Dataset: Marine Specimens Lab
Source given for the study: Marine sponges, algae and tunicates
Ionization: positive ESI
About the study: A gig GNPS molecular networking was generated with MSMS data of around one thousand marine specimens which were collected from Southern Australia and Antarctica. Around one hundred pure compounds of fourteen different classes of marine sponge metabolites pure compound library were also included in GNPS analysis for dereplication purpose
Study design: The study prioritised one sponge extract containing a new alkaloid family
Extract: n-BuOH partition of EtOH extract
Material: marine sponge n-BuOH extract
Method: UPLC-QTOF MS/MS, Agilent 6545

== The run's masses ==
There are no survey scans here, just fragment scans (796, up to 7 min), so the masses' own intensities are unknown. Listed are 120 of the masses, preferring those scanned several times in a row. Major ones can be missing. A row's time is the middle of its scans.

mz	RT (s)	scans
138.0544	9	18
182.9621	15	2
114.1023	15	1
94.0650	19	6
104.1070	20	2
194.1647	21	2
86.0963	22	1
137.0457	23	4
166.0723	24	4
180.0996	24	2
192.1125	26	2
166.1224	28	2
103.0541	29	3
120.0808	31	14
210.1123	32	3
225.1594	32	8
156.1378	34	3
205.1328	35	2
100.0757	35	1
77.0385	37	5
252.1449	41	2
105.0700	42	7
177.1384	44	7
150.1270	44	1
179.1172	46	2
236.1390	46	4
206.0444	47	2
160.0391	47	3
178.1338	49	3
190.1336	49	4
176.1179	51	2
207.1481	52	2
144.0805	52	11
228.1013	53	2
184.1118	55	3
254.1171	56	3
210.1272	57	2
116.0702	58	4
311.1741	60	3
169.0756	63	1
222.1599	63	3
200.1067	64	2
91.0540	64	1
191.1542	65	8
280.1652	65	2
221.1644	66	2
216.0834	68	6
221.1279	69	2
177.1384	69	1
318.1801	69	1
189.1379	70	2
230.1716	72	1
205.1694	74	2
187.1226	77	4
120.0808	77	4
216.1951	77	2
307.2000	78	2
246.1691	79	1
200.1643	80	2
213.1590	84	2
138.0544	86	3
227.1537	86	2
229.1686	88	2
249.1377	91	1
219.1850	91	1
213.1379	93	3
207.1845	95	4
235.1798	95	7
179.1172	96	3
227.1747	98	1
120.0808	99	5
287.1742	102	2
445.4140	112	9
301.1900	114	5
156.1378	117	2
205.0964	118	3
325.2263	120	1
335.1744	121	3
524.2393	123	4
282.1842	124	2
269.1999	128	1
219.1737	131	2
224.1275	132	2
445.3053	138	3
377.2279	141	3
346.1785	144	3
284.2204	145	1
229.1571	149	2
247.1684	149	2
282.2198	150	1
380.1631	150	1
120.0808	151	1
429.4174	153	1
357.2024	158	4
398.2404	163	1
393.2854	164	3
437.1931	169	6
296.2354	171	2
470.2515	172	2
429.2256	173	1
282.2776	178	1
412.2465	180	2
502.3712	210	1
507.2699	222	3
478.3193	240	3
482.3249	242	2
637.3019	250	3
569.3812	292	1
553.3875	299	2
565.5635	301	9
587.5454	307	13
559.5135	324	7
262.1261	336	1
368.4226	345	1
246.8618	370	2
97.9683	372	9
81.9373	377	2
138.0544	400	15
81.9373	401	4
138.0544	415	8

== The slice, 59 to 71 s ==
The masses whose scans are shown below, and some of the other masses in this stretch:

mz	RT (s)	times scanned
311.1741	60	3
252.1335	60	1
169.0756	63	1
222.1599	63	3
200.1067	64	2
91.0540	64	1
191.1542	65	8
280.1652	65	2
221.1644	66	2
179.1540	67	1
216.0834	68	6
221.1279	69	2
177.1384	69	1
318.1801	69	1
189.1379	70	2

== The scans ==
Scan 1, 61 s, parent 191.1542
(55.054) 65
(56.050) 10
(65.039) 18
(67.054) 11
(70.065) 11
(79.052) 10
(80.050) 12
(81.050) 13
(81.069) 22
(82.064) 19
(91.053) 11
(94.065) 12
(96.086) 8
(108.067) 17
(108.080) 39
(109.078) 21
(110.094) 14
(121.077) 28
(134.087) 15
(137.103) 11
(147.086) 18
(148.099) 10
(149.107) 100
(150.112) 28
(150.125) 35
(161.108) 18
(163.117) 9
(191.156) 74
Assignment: Best ion formula, uncertain: C12H19N2+. This spectrum alone may not be enough to confirm it.
Peak assignments:
  55.054 C4H7+
  56.050 C3H6N+
  65.039 C5H5+
  67.054 C5H7+
  70.065 C4H8N+
  80.050 C5H6N+
  81.069 C6H9+
  82.064 C5H8N+
  91.053 C7H7+
  94.065 C6H8N+ (loss of C6H11N)
  108.080 C7H10N+ (loss of C5H9N)
  121.077 C7H9N2+ (loss of C5H10)
  149.107 C9H13N2+ (loss of C3H6)
  161.108 C10H13N2+ (loss of C2H6)
  191.156 C12H19N2+ precursor

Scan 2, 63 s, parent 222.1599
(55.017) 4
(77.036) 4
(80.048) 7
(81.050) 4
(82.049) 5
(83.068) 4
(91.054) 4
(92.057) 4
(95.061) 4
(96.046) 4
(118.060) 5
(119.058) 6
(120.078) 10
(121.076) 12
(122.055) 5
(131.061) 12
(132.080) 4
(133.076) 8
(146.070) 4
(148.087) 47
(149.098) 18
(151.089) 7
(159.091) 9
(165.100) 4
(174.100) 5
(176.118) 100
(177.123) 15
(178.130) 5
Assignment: Likely formula C12H19N3O ([M+H]+, ion C12H20N3O+).
Peak assignments:
  80.048 C5H6N+
  121.076 C7H9N2+
  132.080 C9H10N+ (loss of C3H10N2O)
  133.076 C8H9N2+ (loss of C4H11NO)
  148.087 C8H10N3+ (loss of C4H10O)
  159.091 C10H11N2+
  176.118 C10H14N3+ (loss of C2H6O)

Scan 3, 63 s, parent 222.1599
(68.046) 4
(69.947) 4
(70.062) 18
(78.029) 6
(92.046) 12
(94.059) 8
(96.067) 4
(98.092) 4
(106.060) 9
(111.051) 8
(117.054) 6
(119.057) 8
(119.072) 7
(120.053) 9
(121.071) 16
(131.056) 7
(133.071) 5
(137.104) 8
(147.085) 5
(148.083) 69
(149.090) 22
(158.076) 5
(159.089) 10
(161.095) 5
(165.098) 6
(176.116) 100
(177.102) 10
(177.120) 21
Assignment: Best ion formula, uncertain: C12H20N3O+. A better scan would help confirm this. Much of the strong signal is not assigned to this ion.

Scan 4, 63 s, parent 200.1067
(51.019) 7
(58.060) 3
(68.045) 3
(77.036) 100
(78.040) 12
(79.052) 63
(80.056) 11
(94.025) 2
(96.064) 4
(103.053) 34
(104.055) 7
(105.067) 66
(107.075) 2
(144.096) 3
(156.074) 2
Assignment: Best ion formula, uncertain: C13H14NO+. This ion alone may not settle the call. Much of the strong signal is not assigned to this ion.

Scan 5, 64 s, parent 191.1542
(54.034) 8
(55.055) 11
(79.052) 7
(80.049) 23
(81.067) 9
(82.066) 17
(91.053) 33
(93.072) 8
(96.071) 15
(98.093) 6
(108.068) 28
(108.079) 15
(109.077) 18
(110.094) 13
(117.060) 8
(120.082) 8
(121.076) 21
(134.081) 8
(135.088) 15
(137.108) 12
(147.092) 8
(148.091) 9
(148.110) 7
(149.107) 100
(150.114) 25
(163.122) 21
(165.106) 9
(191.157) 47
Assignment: Best ion formula, uncertain: C12H19N2+.
Peak assignments:
  54.034 C3H4N+
  55.055 C4H7+
  80.049 C5H6N+
  82.066 C5H8N+
  91.053 C7H7+
  121.076 C7H9N2+ (loss of C5H10)
  137.108 C8H13N2+ (loss of C4H6)
  147.092 C9H11N2+ (loss of C3H8)
  149.107 C9H13N2+ (loss of C3H6)
  163.122 C10H15N2+ (loss of C2H4)

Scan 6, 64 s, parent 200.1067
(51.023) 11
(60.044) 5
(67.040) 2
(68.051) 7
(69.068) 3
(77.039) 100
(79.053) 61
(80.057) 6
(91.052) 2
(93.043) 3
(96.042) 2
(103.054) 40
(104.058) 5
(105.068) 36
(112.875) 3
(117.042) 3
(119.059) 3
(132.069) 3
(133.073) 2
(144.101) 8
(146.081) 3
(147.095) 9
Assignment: The ion is C13H14NO+.
Peak assignments:
  51.023 C4H3+
  60.044 C2H6NO+
  68.051 C4H6N+
  77.039 C6H5+
  79.053 C6H7+
  103.054 C8H7+ (loss of C5H7NO)
  105.068 C8H9+ (loss of C5H5NO)

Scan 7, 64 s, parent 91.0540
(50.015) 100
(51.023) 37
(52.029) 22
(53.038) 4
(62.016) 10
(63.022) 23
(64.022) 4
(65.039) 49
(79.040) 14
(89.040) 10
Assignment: The ion is C7H7+.
Peak assignments:
  51.023 C4H3+ (loss of C3H4)
  53.038 C4H5+ (loss of C3H2)
  63.022 C5H3+ (loss of C2H4)
  65.039 C5H5+ (loss of C2H2)

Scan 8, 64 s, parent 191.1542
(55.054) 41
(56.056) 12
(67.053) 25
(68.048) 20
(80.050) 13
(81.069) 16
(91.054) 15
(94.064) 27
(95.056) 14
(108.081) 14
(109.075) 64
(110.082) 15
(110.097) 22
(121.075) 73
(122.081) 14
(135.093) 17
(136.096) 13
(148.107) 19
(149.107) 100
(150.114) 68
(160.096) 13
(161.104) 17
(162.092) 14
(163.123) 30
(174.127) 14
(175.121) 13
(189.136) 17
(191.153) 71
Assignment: Best ion formula, uncertain: C12H19N2+.
Peak assignments:
  55.054 C4H7+
  67.053 C5H7+
  68.048 C4H6N+
  80.050 C5H6N+
  81.069 C6H9+
  91.054 C7H7+
  94.064 C6H8N+ (loss of C6H11N)
  108.081 C7H10N+ (loss of C5H9N)
  109.075 C6H9N2+ (loss of C6H10)
  110.097 C7H12N+ (loss of C5H7N)
  121.075 C7H9N2+ (loss of C5H10)
  135.093 C8H11N2+ (loss of C4H8)
  149.107 C9H13N2+ (loss of C3H6)
  163.123 C10H15N2+ (loss of C2H4)
  174.127 C12H16N+ (loss of NH3)
  191.153 C12H19N2+ precursor

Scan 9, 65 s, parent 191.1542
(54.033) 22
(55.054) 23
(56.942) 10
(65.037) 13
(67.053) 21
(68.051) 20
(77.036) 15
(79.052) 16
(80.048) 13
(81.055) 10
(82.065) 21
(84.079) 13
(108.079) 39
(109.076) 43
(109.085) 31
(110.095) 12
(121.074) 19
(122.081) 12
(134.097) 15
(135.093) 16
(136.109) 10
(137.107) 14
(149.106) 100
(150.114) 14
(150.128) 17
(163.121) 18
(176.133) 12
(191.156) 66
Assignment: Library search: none. Formula: undetermined. Precursor loses C4H8 to 135.093. Low-mass fragments fit 150.128 C10H16N+, 134.097 C9H12N+, 55.054 C4H7+, 54.033 C3H4N+.

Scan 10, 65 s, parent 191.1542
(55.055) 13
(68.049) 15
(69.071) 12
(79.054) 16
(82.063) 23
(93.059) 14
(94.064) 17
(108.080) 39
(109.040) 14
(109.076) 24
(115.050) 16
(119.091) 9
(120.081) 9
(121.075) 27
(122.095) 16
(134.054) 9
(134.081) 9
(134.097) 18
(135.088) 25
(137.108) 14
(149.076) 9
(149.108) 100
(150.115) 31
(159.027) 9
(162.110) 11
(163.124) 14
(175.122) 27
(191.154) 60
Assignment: Best ion formula, uncertain: C12H19N2+. This spectrum alone may not be enough to confirm it.
Peak assignments:
  55.055 C4H7+
  68.049 C4H6N+
  69.071 C5H9+
  79.054 C6H7+
  94.064 C6H8N+ (loss of C6H11N)
  108.080 C7H10N+ (loss of C5H9N)
  109.076 C6H9N2+ (loss of C6H10)
  120.081 C8H10N+ (loss of C4H9N)
  121.075 C7H9N2+ (loss of C5H10)
  122.095 C8H12N+ (loss of C4H7N)
  134.097 C9H12N+ (loss of C3H7N)
  137.108 C8H13N2+ (loss of C4H6)
  149.108 C9H13N2+ (loss of C3H6)
  163.124 C10H15N2+ (loss of C2H4)
  175.122 C11H15N2+ (loss of CH4)
  191.154 C12H19N2+ precursor

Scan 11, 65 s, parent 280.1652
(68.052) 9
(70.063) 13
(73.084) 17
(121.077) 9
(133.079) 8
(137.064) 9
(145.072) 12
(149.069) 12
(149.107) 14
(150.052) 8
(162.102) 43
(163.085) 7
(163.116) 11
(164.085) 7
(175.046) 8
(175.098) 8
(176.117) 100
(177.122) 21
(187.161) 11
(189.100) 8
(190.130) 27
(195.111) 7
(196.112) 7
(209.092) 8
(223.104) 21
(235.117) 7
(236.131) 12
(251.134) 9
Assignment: Best ion formula, uncertain: C14H22N3O3+.
Candidates for C14H21N3O3 [M+H]+, with the chance of each:
  COCCN(CC(=O)O)c1ncnc2c1CCCCC2 (0.13)
  something else (0.87)
Peak assignments:
  121.077 C7H9N2+
  149.069 C8H9N2O+
  149.107 C9H13N2+
  162.102 C9H12N3+
  163.085 C9H11N2O+
  176.117 C10H14N3+
  195.111 C10H15N2O2+ (loss of C4H7NO)
  209.092 C10H13N2O3+ (loss of C4H9N)

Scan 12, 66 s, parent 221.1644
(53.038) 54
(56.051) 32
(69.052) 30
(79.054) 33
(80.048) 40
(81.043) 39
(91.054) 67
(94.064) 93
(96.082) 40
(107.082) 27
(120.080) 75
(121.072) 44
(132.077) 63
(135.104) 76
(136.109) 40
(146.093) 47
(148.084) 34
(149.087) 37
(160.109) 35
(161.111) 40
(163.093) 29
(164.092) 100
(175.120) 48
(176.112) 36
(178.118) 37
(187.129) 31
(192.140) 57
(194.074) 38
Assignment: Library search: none. Formula: undetermined. Low-mass fragments fit 96.082 C6H10N+, 91.054 C7H7+, 56.051 C3H6N+. Commonly read as 91.054 (benzyl or tropylium), though other structures fit.

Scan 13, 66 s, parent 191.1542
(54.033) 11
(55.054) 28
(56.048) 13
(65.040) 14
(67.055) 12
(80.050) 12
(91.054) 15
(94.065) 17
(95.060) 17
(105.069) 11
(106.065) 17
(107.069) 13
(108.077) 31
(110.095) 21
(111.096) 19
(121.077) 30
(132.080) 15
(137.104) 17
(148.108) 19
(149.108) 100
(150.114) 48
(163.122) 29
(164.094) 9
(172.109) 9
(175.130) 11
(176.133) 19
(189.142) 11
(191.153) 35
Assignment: Best ion formula, uncertain: C12H19N2+. This spectrum alone may not be enough to confirm it.
Peak assignments:
  54.033 C3H4N+
  55.054 C4H7+
  65.040 C5H5+
  67.055 C5H7+
  80.050 C5H6N+
  91.054 C7H7+
  94.065 C6H8N+ (loss of C6H11N)
  95.060 C5H7N2+ (loss of C7H12)
  105.069 C8H9+ (loss of C4H10N2)
  106.065 C7H8N+ (loss of C5H11N)
  110.095 C7H12N+ (loss of C5H7N)
  121.077 C7H9N2+ (loss of C5H10)
  132.080 C9H10N+ (loss of C3H9N)
  149.108 C9H13N2+ (loss of C3H6)
  163.122 C10H15N2+ (loss of C2H4)
  191.153 C12H19N2+ precursor

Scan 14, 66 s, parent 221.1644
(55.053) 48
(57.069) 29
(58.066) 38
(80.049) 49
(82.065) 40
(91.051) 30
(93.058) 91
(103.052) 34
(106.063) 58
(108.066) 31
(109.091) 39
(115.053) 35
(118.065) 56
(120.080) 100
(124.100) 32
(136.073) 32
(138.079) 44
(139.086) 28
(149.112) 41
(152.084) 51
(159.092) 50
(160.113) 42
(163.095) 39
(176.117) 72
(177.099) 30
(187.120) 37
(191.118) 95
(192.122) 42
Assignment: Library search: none. Formula candidates: C13H21N2O+, score 0.42. Low-mass fragments fit 82.065 C5H8N+, 80.049 C5H6N+, 58.066 C3H8N+, 57.069 C4H9+, 55.053 C4H7+.

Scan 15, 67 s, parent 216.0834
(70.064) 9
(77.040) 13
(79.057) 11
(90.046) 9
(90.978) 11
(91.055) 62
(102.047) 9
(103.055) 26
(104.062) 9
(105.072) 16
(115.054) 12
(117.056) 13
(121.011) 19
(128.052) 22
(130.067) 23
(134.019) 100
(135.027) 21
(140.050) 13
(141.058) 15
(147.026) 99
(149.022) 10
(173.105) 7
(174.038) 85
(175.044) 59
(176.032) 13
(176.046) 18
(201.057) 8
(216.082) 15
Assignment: Best ion formula, uncertain: C13H14NS+.
Peak assignments:
  70.064 C4H8N+
  91.055 C7H7+
  103.055 C8H7+
  115.054 C9H7+
  121.011 C7H5S+ (loss of C6H9N)
  128.052 C6H10NS+ (loss of C7H4)
  135.027 C8H7S+ (loss of C5H7N)
  140.050 C10H6N+ (loss of C3H8S)
  147.026 C9H7S+ (loss of C4H7N)
  174.038 C10H8NS+ (loss of C3H6)
  216.082 C13H14NS+ precursor

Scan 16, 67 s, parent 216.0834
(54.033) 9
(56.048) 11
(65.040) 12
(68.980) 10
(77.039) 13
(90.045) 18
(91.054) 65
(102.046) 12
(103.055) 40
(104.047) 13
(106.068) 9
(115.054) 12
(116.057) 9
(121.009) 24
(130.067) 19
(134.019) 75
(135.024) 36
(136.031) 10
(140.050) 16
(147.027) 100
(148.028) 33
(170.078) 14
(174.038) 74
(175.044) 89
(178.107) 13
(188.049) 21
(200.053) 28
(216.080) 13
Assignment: The ion is C13H14NS+.
Candidates for C13H13NS [M+H]+, with the chance of each:
  2-but-3-enyl-4-phenyl-1,3-thiazole, C=CCCc1nc(-c2ccccc2)cs1 (0.14)
  2-(cyclopropylmethyl)-4-phenyl-1,3-thiazole, c1ccc(-c2csc(CC3CC3)n2)cc1 (0.06)
  something else (0.80)
Peak assignments:
  54.033 C3H4N+
  56.048 C3H6N+
  65.040 C5H5+
  68.980 C3HS+
  77.039 C6H5+
  91.054 C7H7+
  103.055 C8H7+
  115.054 C9H7+
  140.050 C10H6N+ (loss of C3H8S)
  147.027 C9H7S+ (loss of C4H7N)
  174.038 C10H8NS+ (loss of C3H6)
  200.053 C12H10NS+ (loss of CH4)

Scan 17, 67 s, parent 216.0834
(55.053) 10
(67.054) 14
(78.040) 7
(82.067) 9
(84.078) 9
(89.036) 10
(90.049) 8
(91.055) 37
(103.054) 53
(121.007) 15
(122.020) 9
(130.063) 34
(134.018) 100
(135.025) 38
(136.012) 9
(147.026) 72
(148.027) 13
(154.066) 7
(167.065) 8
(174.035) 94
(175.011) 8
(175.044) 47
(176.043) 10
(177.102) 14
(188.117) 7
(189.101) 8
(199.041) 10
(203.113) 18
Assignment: The ion is C13H14NS+.
Candidates for C13H13NS [M+H]+, with the chance of each:
  2-but-3-enyl-4-phenyl-1,3-thiazole, C=CCCc1nc(-c2ccccc2)cs1 (0.14)
  2-(cyclopropylmethyl)-4-phenyl-1,3-thiazole, c1ccc(-c2csc(CC3CC3)n2)cc1 (0.06)
  something else (0.80)
Peak assignments:
  55.053 C4H7+
  67.054 C5H7+
  82.067 C5H8N+
  91.055 C7H7+
  103.054 C8H7+
  135.025 C8H7S+ (loss of C5H7N)
  147.026 C9H7S+ (loss of C4H7N)
  154.066 C11H8N+ (loss of C2H6S)

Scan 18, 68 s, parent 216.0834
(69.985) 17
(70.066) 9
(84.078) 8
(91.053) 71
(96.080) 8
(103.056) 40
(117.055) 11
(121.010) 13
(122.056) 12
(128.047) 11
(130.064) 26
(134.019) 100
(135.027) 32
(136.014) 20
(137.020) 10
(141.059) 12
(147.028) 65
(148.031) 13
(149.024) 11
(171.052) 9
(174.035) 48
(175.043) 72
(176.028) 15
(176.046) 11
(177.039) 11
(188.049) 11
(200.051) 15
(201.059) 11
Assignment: Best ion formula, uncertain: C13H14NS+.
Peak assignments:
  70.066 C4H8N+
  91.053 C7H7+
  96.080 C6H10N+
  121.010 C7H5S+ (loss of C6H9N)
  130.064 C9H8N+ (loss of C4H6S)
  135.027 C8H7S+ (loss of C5H7N)
  200.051 C12H10NS+ (loss of CH4)

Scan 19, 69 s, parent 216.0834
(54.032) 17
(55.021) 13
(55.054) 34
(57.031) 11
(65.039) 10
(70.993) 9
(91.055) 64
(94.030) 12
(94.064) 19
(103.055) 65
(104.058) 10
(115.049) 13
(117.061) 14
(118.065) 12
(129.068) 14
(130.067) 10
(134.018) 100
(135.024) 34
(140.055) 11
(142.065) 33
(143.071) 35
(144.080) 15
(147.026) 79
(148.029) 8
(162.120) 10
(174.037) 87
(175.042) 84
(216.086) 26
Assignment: Best ion formula, uncertain: C13H14NS+.
Peak assignments:
  54.032 C3H4N+
  55.054 C4H7+
  65.039 C5H5+
  91.055 C7H7+
  94.064 C6H8N+
  103.055 C8H7+
  118.065 C8H8N+ (loss of C5H6S)
  129.068 C10H9+ (loss of C3H5NS)
  142.065 C10H8N+ (loss of C3H6S)
  144.080 C10H10N+ (loss of C3H4S)
  147.026 C9H7S+ (loss of C4H7N)
  174.037 C10H8NS+ (loss of C3H6)
  216.086 C13H14NS+ precursor

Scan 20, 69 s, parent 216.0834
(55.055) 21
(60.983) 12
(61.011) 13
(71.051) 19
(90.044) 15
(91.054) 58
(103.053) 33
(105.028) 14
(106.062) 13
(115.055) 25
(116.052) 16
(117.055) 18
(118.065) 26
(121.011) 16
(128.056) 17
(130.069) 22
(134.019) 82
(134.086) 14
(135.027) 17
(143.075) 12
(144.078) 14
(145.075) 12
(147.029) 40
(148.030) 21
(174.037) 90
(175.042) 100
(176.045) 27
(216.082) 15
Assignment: The ion is C13H14NS+. A better scan would help confirm this.
Candidates for C13H13NS [M+H]+, with the chance of each:
  2-but-3-enyl-4-phenyl-1,3-thiazole, C=CCCc1nc(-c2ccccc2)cs1 (0.12)
  2-(cyclopropylmethyl)-4-phenyl-1,3-thiazole, c1ccc(-c2csc(CC3CC3)n2)cc1 (0.05)
  something else (0.83)
Peak assignments:
  55.055 C4H7+
  61.011 C2H5S+
  91.054 C7H7+
  103.053 C8H7+
  115.055 C9H7+
  116.052 C5H10NS+
  118.065 C8H8N+ (loss of C5H6S)
  121.011 C7H5S+ (loss of C6H9N)
  135.027 C8H7S+ (loss of C5H7N)
  174.037 C10H8NS+ (loss of C3H6)
  216.082 C13H14NS+ precursor

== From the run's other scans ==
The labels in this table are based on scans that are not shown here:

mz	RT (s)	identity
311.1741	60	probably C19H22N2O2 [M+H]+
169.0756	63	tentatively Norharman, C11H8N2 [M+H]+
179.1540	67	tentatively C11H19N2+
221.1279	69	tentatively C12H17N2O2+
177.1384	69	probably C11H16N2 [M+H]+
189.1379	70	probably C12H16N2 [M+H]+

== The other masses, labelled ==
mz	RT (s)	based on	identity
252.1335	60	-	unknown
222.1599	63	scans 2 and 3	probably C12H19N3O [M+H]+
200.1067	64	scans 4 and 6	tentatively C13H14NO+ (the spectrum may be mixed)
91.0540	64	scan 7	C7H7+
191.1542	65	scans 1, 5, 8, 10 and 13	tentatively C12H19N2+
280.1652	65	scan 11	tentatively C14H22N3O3+
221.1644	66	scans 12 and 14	unknown
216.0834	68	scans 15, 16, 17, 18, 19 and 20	tentatively C13H14NS+
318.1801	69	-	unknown